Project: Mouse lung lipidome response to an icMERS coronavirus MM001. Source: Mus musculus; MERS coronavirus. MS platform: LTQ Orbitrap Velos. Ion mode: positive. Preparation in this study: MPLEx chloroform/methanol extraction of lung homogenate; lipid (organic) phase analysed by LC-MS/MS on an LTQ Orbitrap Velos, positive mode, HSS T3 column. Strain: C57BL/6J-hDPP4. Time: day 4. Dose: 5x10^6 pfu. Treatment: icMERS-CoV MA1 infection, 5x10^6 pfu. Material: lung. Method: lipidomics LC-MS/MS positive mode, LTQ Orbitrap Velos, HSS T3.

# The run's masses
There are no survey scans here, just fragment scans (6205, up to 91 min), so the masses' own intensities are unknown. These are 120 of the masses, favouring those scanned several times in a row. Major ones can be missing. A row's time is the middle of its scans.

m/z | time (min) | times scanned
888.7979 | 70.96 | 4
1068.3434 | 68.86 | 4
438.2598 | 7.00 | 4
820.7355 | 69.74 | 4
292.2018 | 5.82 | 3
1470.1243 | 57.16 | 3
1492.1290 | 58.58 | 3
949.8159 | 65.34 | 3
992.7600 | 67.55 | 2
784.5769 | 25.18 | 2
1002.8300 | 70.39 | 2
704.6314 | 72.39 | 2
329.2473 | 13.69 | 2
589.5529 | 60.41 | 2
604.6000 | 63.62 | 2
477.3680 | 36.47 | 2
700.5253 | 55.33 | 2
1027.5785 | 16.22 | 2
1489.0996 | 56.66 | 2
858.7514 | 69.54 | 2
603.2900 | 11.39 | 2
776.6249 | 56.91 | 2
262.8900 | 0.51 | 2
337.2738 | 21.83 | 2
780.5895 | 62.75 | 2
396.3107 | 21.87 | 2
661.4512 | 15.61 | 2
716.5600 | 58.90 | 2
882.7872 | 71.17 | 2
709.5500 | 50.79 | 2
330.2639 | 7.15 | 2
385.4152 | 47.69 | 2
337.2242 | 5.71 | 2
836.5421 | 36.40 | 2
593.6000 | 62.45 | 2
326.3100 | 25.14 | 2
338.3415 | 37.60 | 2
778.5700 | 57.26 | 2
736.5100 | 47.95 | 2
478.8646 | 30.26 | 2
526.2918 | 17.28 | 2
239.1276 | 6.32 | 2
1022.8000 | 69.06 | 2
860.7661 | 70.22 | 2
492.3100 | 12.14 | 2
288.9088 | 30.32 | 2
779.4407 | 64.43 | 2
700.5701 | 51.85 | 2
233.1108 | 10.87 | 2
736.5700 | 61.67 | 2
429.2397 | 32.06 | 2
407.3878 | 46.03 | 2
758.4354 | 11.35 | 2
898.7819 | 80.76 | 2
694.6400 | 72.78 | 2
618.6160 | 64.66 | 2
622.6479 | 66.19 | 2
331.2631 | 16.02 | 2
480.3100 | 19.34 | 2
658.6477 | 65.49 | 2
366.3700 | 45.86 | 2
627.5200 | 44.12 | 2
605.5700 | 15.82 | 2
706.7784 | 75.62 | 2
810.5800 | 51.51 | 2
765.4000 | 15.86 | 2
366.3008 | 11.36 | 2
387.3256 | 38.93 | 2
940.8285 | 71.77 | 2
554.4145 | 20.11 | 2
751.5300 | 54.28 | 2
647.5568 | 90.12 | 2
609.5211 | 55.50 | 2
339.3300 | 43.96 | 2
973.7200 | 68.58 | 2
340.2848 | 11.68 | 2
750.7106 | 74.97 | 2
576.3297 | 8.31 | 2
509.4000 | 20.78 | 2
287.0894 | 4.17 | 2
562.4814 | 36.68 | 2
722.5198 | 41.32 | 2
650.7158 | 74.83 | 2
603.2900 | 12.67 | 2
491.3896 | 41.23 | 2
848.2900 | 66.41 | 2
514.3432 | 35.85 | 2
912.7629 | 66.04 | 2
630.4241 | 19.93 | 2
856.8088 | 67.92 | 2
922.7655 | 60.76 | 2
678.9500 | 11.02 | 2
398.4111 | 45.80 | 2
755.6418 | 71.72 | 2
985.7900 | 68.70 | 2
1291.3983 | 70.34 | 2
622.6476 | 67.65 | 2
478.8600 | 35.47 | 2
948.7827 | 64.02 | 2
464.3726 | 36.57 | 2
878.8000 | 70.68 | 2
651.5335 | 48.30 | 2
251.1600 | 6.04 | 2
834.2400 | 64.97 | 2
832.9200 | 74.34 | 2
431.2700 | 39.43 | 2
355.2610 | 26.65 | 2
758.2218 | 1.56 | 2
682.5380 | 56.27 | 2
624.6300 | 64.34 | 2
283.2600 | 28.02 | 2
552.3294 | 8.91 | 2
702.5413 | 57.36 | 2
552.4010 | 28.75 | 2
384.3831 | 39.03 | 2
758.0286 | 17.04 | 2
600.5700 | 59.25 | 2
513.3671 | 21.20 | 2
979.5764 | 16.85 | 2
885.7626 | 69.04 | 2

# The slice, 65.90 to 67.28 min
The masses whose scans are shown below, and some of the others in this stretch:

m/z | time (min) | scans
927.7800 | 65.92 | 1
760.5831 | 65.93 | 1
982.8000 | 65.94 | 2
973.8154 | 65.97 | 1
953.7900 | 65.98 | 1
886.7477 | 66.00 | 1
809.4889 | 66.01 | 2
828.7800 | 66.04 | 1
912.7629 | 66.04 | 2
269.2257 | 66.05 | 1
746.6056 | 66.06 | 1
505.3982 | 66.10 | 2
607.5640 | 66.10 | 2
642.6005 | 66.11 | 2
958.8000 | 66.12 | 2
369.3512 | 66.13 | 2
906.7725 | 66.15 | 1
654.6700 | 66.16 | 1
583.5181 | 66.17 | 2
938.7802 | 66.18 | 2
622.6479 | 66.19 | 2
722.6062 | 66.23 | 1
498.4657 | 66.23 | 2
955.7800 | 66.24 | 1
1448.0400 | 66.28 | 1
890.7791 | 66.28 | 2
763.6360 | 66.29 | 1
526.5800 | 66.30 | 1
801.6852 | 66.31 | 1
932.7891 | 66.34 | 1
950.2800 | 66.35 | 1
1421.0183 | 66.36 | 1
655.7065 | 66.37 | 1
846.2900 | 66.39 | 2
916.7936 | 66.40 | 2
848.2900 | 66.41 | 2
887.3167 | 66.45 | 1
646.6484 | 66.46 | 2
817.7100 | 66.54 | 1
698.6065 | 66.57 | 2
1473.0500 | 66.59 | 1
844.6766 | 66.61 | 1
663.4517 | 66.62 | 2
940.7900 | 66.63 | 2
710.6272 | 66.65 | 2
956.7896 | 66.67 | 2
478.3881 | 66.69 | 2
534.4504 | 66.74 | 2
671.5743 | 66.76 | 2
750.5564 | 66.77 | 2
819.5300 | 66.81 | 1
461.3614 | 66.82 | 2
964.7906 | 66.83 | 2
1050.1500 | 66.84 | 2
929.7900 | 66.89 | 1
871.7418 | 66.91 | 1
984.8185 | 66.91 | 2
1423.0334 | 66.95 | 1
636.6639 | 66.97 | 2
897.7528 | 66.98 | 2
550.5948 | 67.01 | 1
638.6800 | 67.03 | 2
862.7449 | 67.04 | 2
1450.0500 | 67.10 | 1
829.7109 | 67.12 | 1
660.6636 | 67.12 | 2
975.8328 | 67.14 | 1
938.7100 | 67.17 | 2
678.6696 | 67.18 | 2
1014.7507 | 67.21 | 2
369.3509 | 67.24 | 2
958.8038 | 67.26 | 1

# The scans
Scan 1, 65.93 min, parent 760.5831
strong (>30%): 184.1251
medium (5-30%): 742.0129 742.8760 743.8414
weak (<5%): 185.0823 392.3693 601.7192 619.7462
Likely the lipid PC 34:1 (C42H82NO8P, [M+H]+).

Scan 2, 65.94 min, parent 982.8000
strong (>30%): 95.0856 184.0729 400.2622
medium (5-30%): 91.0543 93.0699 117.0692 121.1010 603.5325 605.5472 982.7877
By mass alone: 121.1010 C9H13+, 95.0856 C7H11+, 93.0699 C7H9+, 91.0543 C7H7+.

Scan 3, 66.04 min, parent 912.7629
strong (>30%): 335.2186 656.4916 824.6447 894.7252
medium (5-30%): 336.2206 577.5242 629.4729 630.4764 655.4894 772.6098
No annotation.

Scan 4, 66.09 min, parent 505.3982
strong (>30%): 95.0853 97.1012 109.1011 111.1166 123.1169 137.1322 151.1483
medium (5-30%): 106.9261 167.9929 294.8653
Tentative formulas, best first: C30H53N2O4+ 0.62. The first would be C30H52N2O4 as [M+H]+. If C30H53N2O4+: fragment formulas: 151.1483 C11H19+, 137.1322 C10H17+, 123.1169 C9H15+, 111.1166 C8H15+, 109.1011 C8H13+, 97.1012 C7H13+, 95.0853 C7H11+.

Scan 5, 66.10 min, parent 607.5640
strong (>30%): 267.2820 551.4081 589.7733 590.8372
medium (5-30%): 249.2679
The ion is C39H75O4+. A better scan would help confirm this.

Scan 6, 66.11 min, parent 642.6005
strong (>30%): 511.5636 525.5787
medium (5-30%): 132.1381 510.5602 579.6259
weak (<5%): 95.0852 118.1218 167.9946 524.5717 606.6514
Best ion formula, uncertain: C39H80NO5+.

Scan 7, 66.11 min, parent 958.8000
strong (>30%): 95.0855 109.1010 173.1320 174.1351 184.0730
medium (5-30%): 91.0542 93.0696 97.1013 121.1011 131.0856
By mass alone: 131.0856 C10H11+, 121.1011 C9H13+, 109.1010 C8H13+, 97.1013 C7H13+, 95.0855 C7H11+, 93.0696 C7H9+, 91.0542 C7H7+.

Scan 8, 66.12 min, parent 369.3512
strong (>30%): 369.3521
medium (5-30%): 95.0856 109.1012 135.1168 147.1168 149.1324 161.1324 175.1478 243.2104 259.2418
The ion is C27H45+. Class: Steroids and steroid derivatives.
Peaks:
m/z 369.3521 C27H45+ (precursor)
m/z 259.2418 C19H31+ loss of C8H14
m/z 243.2104 C18H27+ loss of C9H18
m/z 175.1478 C13H19+ loss of C14H26
m/z 161.1324 C12H17+
m/z 149.1324 C11H17+
m/z 147.1168 C11H15+
m/z 135.1168 C10H15+
m/z 109.1012 C8H13+
m/z 95.0856 C7H11+

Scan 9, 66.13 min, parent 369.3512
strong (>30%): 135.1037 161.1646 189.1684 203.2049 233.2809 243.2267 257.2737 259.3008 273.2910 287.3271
The ion is C27H45+. A better scan would help confirm this. Some main peaks are unassigned, so the spectrum may be mixed.

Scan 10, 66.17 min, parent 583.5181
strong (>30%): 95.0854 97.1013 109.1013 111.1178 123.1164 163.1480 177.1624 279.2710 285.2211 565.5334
By mass alone: 163.1480 C12H19+, 123.1164 C9H15+, 111.1178 C8H15+, 109.1013 C8H13+, 97.1013 C7H13+, 95.0854 C7H11+.

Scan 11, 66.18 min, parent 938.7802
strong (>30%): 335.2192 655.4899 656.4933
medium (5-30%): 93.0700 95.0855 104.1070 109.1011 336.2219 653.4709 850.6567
Best ion formula, uncertain: C59H104NO7+.
Peaks:
m/z 655.4899 C41H67O6+
m/z 335.2192 C20H31O4+
m/z 109.1011 C8H13+
m/z 95.0855 C7H11+
m/z 93.0700 C7H9+
Candidates for C59H100O7 [M+NH4]+, with the chance of each:
CCCCCCCC=CCC=CCC=CCCCCCCCCC(=O)OCC1OC(OC2CCC3(C)C(=CCC4C3CCC3(C)C(C(C)CCC(CC)C(C)C)CCC43)C2)C(O)C(O)C1O (7%)
CCCCCCCC=CCC=CCC=CCCCCCCCCCCC(=O)OCC1OC(OC2CCC3(C)C(=CCC4C3CCC3(C)C(C(C)CCCC(C)C)CCC43)C2)C(O)C(O)C1O (6%)
none of these (87%)

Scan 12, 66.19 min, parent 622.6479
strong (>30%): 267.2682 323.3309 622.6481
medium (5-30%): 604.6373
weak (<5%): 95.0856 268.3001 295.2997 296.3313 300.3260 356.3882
Best ion formula, uncertain: C41H84NO2+.
Peaks:
m/z 622.6481 C41H84NO2+ (precursor)
m/z 604.6373 C41H82NO+ loss of H2O
m/z 356.3882 C23H50NO+
m/z 323.3309 C22H43O+
m/z 300.3260 C19H42NO+
m/z 295.2997 C20H39O+
m/z 268.3001 C18H38N+
m/z 267.2682 C18H35O+

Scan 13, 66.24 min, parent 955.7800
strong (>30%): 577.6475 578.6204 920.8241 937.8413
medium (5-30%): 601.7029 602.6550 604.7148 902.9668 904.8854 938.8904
Best ion formula, uncertain: C55H108N2O8P+.

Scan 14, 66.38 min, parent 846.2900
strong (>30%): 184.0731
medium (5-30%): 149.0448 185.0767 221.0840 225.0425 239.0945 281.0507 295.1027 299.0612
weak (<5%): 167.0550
Reads as siloxane background ion.

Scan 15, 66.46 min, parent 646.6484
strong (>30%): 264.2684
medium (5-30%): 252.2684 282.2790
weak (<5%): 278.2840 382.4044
ceramide; Cer 18:1;O2/25:0; C43H85NO3; [M+H-H2O]+.
Peaks:
m/z 282.2790 C18H36NO+
m/z 278.2840 C19H36N+
m/z 264.2684 C18H34N+
m/z 252.2684 C17H34N+

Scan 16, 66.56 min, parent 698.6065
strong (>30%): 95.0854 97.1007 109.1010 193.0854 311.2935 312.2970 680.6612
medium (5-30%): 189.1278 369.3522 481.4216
By mass alone: 109.1010 C8H13+, 97.1007 C7H13+, 95.0854 C7H11+.

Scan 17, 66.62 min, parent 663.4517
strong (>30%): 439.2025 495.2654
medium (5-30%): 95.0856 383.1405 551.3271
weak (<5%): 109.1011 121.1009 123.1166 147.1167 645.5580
Formula C42H63O4P, ion [M+H]+. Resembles Tris(2,4-di-tert-butylphenyl)phosphate (CC(C)(C)c1ccc(OP(=O)(Oc2ccc(C(C)(C)C)cc2C(C)(C)C)Oc2ccc(C(C)(C)C)cc2C(C)(C)C)c(C(C)(C)C)c1) but not peak for peak; possibly an isomer.
Peaks:
m/z 551.3271 C34H48O4P+ loss of C8H16
m/z 495.2654 C30H40O4P+ loss of C12H24
m/z 439.2025 C26H32O4P+
m/z 383.1405 C22H24O4P+

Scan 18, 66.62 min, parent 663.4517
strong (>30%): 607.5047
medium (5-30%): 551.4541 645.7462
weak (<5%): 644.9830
The ion is C42H64O4P+. A better scan would help confirm this. Some main peaks are unassigned, so the spectrum may be mixed.

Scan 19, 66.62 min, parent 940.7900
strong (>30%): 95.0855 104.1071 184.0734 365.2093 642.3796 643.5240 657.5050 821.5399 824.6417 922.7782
Losses from the precursor: H2O to 922.7782. By mass alone: 104.1071 C5H14NO+, 95.0855 C7H11+.

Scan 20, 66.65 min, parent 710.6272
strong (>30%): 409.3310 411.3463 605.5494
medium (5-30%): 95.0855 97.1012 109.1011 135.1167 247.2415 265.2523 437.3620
Level 3: TG 40:1 | C43H80O6 | [M+NH4]+. Only the total of carbons and double bonds is known.
Peaks:
m/z 605.5494 C39H73O4+ loss of C4H11NO2
m/z 437.3620 C27H49O4+
m/z 411.3463 C25H47O4+
m/z 409.3310 C25H45O4+
m/z 265.2523 C18H33O+
m/z 247.2415 C18H31+
m/z 135.1167 C10H15+
m/z 109.1011 C8H13+
m/z 97.1012 C7H13+
m/z 95.0855 C7H11+

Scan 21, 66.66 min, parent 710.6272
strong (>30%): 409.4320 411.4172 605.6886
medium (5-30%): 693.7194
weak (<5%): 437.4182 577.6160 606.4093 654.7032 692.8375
The ion is C43H84NO6+. A better scan would help confirm this.

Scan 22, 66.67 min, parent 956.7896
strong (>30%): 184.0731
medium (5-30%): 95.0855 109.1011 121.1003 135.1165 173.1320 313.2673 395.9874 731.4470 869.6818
By mass alone: 135.1165 C10H15+, 109.1011 C8H13+, 95.0855 C7H11+.

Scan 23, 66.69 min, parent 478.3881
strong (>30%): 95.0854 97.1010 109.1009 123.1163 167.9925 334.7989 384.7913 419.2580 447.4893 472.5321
Best ion formula, uncertain: C29H52NO4+.

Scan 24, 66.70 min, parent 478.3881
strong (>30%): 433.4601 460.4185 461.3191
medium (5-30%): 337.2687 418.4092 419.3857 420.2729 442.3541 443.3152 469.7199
Best ion formula, uncertain: C29H52NO4+.

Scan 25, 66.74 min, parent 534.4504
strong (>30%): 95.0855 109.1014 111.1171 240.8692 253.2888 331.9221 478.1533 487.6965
Best ion formula, uncertain: C33H60NO4+.
Peaks:
m/z 253.2888 C18H37+
m/z 111.1171 C8H15+
m/z 109.1014 C8H13+
m/z 95.0855 C7H11+

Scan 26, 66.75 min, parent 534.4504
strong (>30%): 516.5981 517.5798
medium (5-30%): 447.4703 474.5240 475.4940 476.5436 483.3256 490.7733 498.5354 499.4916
Best ion formula, uncertain: C33H60NO4+. A better scan would help confirm this.

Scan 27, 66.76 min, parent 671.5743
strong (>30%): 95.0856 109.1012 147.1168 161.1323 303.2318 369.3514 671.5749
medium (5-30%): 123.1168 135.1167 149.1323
By mass alone: 161.1323 C12H17+, 149.1323 C11H17+, 147.1168 C11H15+, 135.1167 C10H15+, 123.1168 C9H15+, 109.1012 C8H13+, 95.0856 C7H11+.

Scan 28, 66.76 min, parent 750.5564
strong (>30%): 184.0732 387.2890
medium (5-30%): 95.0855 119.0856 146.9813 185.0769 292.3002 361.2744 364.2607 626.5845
By mass alone: 119.0856 C9H11+, 95.0855 C7H11+.

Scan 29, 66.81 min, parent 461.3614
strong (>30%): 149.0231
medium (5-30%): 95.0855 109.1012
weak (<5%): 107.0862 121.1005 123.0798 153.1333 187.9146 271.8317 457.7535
Best ion formula, uncertain: C29H49O4+. Class: Benzene and substituted derivatives.
Peaks:
m/z 149.0231 C8H5O3+
m/z 109.1012 C8H13+
m/z 107.0862 C8H11+
m/z 95.0855 C7H11+
Candidates for C29H48O4 [M+H]+, with the chance of each:
1-O-decyl 2-O-undecyl benzene-1,2-dicarboxylate, CCCCCCCCCCCOC(=O)c1ccccc1C(=O)OCCCCCCCCCC (18%)
none of these (82%)

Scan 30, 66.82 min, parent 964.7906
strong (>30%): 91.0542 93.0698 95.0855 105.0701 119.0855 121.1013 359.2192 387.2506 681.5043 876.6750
By mass alone: 121.1013 C9H13+, 119.0855 C9H11+, 105.0701 C8H9+, 95.0855 C7H11+, 93.0698 C7H9+, 91.0542 C7H7+.

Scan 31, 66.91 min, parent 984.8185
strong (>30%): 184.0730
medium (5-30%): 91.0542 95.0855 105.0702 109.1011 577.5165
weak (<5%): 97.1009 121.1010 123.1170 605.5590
By mass alone: 109.1011 C8H13+, 105.0702 C8H9+, 95.0855 C7H11+, 91.0542 C7H7+.

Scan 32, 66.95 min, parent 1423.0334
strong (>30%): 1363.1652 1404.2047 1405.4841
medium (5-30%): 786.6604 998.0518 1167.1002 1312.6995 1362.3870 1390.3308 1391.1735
Best ion formula, uncertain: C77H150NO17P2+. Some main peaks are unassigned, so the spectrum may be mixed.

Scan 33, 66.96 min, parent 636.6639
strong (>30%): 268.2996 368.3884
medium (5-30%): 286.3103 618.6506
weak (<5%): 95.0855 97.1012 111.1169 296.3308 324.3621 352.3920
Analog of Cer 44:0;O2; mass difference -44.0262, -C2H4O. (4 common, 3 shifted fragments) So [M+H]+ of C42H85NO2. The link is tentative.
Peaks:
m/z 618.6506 C42H84NO+ loss of H2O
m/z 368.3884 C24H50NO+
m/z 324.3621 C22H46N+
m/z 286.3103 C18H40NO+
m/z 268.2996 C18H38N+
m/z 111.1169 C8H15+

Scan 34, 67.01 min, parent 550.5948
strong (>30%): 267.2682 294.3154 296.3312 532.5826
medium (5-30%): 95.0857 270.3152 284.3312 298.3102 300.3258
The ion is C37H76NO+.
Peaks:
m/z 532.5826 C37H74N+ loss of H2O
m/z 300.3258 C19H42NO+
m/z 298.3102 C19H40NO+
m/z 296.3312 C20H42N+
m/z 294.3154 C20H40N+
m/z 284.3312 C19H42N+
m/z 270.3152 C18H40N+
m/z 267.2682 C18H35O+
m/z 95.0857 C7H11+

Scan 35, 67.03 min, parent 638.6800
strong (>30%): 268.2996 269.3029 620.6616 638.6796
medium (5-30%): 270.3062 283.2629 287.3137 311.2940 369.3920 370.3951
Best ion formula, uncertain: C42H88NO2+. A better scan would help confirm this.

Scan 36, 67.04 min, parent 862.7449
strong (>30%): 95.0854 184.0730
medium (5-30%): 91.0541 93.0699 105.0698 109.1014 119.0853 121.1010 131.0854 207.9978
By mass alone: 131.0854 C10H11+, 121.1010 C9H13+, 119.0853 C9H11+, 109.1014 C8H13+, 105.0698 C8H9+, 95.0854 C7H11+, 93.0699 C7H9+, 91.0541 C7H7+.

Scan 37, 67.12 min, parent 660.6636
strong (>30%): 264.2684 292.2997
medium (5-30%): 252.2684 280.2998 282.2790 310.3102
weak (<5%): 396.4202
Fragments are those of a ceramide. Mass fits Cer 44:1;O2, C44H87NO3, as [M+H-H2O]+.
Peaks:
m/z 310.3102 C20H40NO+
m/z 292.2997 C20H38N+
m/z 282.2790 C18H36NO+
m/z 280.2998 C19H38N+
m/z 264.2684 C18H34N+
m/z 252.2684 C17H34N+

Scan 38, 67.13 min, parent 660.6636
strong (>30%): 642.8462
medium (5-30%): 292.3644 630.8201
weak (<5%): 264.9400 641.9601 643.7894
The ion is C44H86NO2+. A better scan would help confirm this. Some main peaks are unassigned, so the spectrum may be mixed.

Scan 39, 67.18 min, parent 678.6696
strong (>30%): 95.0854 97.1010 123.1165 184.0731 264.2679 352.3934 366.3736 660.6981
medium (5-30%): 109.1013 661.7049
By mass alone: 123.1165 C9H15+, 109.1013 C8H13+, 97.1010 C7H13+, 95.0854 C7H11+.

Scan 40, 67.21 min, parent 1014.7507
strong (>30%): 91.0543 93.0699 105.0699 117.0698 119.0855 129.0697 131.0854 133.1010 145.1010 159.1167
Best ion formula, uncertain: C67H100NO6+.
Peaks:
m/z 159.1167 C12H15+
m/z 145.1010 C11H13+
m/z 133.1010 C10H13+
m/z 131.0854 C10H11+
m/z 129.0697 C10H9+
m/z 119.0855 C9H11+
m/z 117.0698 C9H9+
m/z 105.0699 C8H9+
m/z 93.0699 C7H9+
m/z 91.0543 C7H7+

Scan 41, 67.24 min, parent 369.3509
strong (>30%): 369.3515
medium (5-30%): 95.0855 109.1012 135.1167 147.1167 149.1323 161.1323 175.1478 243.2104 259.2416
The ion is C27H45+. Class: Steroids and steroid derivatives.
Peaks:
m/z 369.3515 C27H45+ (precursor)
m/z 259.2416 C19H31+ loss of C8H14
m/z 243.2104 C18H27+ loss of C9H18
m/z 175.1478 C13H19+ loss of C14H26
m/z 161.1323 C12H17+
m/z 149.1323 C11H17+
m/z 147.1167 C11H15+
m/z 135.1167 C10H15+
m/z 109.1012 C8H13+
m/z 95.0855 C7H11+

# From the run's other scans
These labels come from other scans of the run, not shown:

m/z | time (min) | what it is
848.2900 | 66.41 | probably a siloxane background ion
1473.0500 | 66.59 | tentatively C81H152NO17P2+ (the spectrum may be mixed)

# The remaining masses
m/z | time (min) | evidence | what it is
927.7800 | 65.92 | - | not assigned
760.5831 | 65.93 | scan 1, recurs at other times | likely PC 34:1, C42H82NO8P [M+H]+ (perhaps background, or a peak's tail)
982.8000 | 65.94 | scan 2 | not assigned
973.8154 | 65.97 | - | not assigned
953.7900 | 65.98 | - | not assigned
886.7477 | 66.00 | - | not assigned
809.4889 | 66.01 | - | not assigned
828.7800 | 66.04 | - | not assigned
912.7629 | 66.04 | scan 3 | not assigned
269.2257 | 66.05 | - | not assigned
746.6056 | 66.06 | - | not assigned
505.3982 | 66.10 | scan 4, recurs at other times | not assigned (perhaps background, or a peak's tail)
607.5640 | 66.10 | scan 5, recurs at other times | probably C39H75O4+ (perhaps background, or a peak's tail)
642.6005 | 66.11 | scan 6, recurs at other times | tentatively C39H80NO5+ (perhaps background, or a peak's tail)
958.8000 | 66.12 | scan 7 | not assigned
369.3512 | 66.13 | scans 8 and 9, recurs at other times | C27H45+ (perhaps background, or a peak's tail)
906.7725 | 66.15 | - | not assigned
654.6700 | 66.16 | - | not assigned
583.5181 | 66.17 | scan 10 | not assigned
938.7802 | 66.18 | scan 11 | tentatively C59H104NO7+
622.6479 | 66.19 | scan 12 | tentatively C41H84NO2+
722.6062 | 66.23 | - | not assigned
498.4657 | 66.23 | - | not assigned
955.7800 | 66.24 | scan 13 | tentatively C55H108N2O8P+
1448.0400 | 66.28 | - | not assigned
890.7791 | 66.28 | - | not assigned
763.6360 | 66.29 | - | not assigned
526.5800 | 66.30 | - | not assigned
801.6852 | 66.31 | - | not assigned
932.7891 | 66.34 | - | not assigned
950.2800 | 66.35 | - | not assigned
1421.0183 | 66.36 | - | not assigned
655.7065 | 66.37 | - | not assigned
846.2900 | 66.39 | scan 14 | probably a siloxane background ion
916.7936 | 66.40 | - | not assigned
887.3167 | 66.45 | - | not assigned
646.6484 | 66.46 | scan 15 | Cer 18:1;O2/25:0, C43H85NO3 [M+H-H2O]+
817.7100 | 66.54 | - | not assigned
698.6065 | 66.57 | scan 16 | not assigned
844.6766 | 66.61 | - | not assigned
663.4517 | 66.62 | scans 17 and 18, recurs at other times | tentatively Tris(2,4-di-tert-butylphenyl)phosphate or an isomer, C42H63O4P [M+H]+, usually a lab contaminant (perhaps background, or a peak's tail)
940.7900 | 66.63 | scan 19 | not assigned
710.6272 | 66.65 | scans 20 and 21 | TG 40:1, C43H80O6 [M+NH4]+
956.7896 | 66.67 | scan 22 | not assigned
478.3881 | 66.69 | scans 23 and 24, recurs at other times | tentatively C29H52NO4+ (perhaps background, or a peak's tail)
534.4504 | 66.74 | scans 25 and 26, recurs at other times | tentatively C33H60NO4+ (perhaps background, or a peak's tail)
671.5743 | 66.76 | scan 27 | not assigned
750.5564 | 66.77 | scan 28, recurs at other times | not assigned (perhaps background, or a peak's tail)
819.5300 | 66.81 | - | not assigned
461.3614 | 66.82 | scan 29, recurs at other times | tentatively C29H49O4+ (perhaps background, or a peak's tail)
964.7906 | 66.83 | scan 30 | not assigned
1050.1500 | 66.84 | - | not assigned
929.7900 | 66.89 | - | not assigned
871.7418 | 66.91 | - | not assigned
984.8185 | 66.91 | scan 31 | not assigned
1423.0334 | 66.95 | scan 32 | tentatively C77H150NO17P2+ (the spectrum may be mixed)
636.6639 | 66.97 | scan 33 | probably C42H85NO2 [M+H]+
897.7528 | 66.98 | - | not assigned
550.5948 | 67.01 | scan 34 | C37H76NO+
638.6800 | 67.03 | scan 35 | tentatively C42H88NO2+
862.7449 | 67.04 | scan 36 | not assigned
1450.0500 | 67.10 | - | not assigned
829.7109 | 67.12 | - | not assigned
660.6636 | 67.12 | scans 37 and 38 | Cer 44:1;O2, C44H87NO3 [M+H-H2O]+
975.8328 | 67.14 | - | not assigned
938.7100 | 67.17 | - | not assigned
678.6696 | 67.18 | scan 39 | not assigned
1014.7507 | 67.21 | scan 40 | tentatively C67H100NO6+
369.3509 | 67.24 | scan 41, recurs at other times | C27H45+ (perhaps background, or a peak's tail)
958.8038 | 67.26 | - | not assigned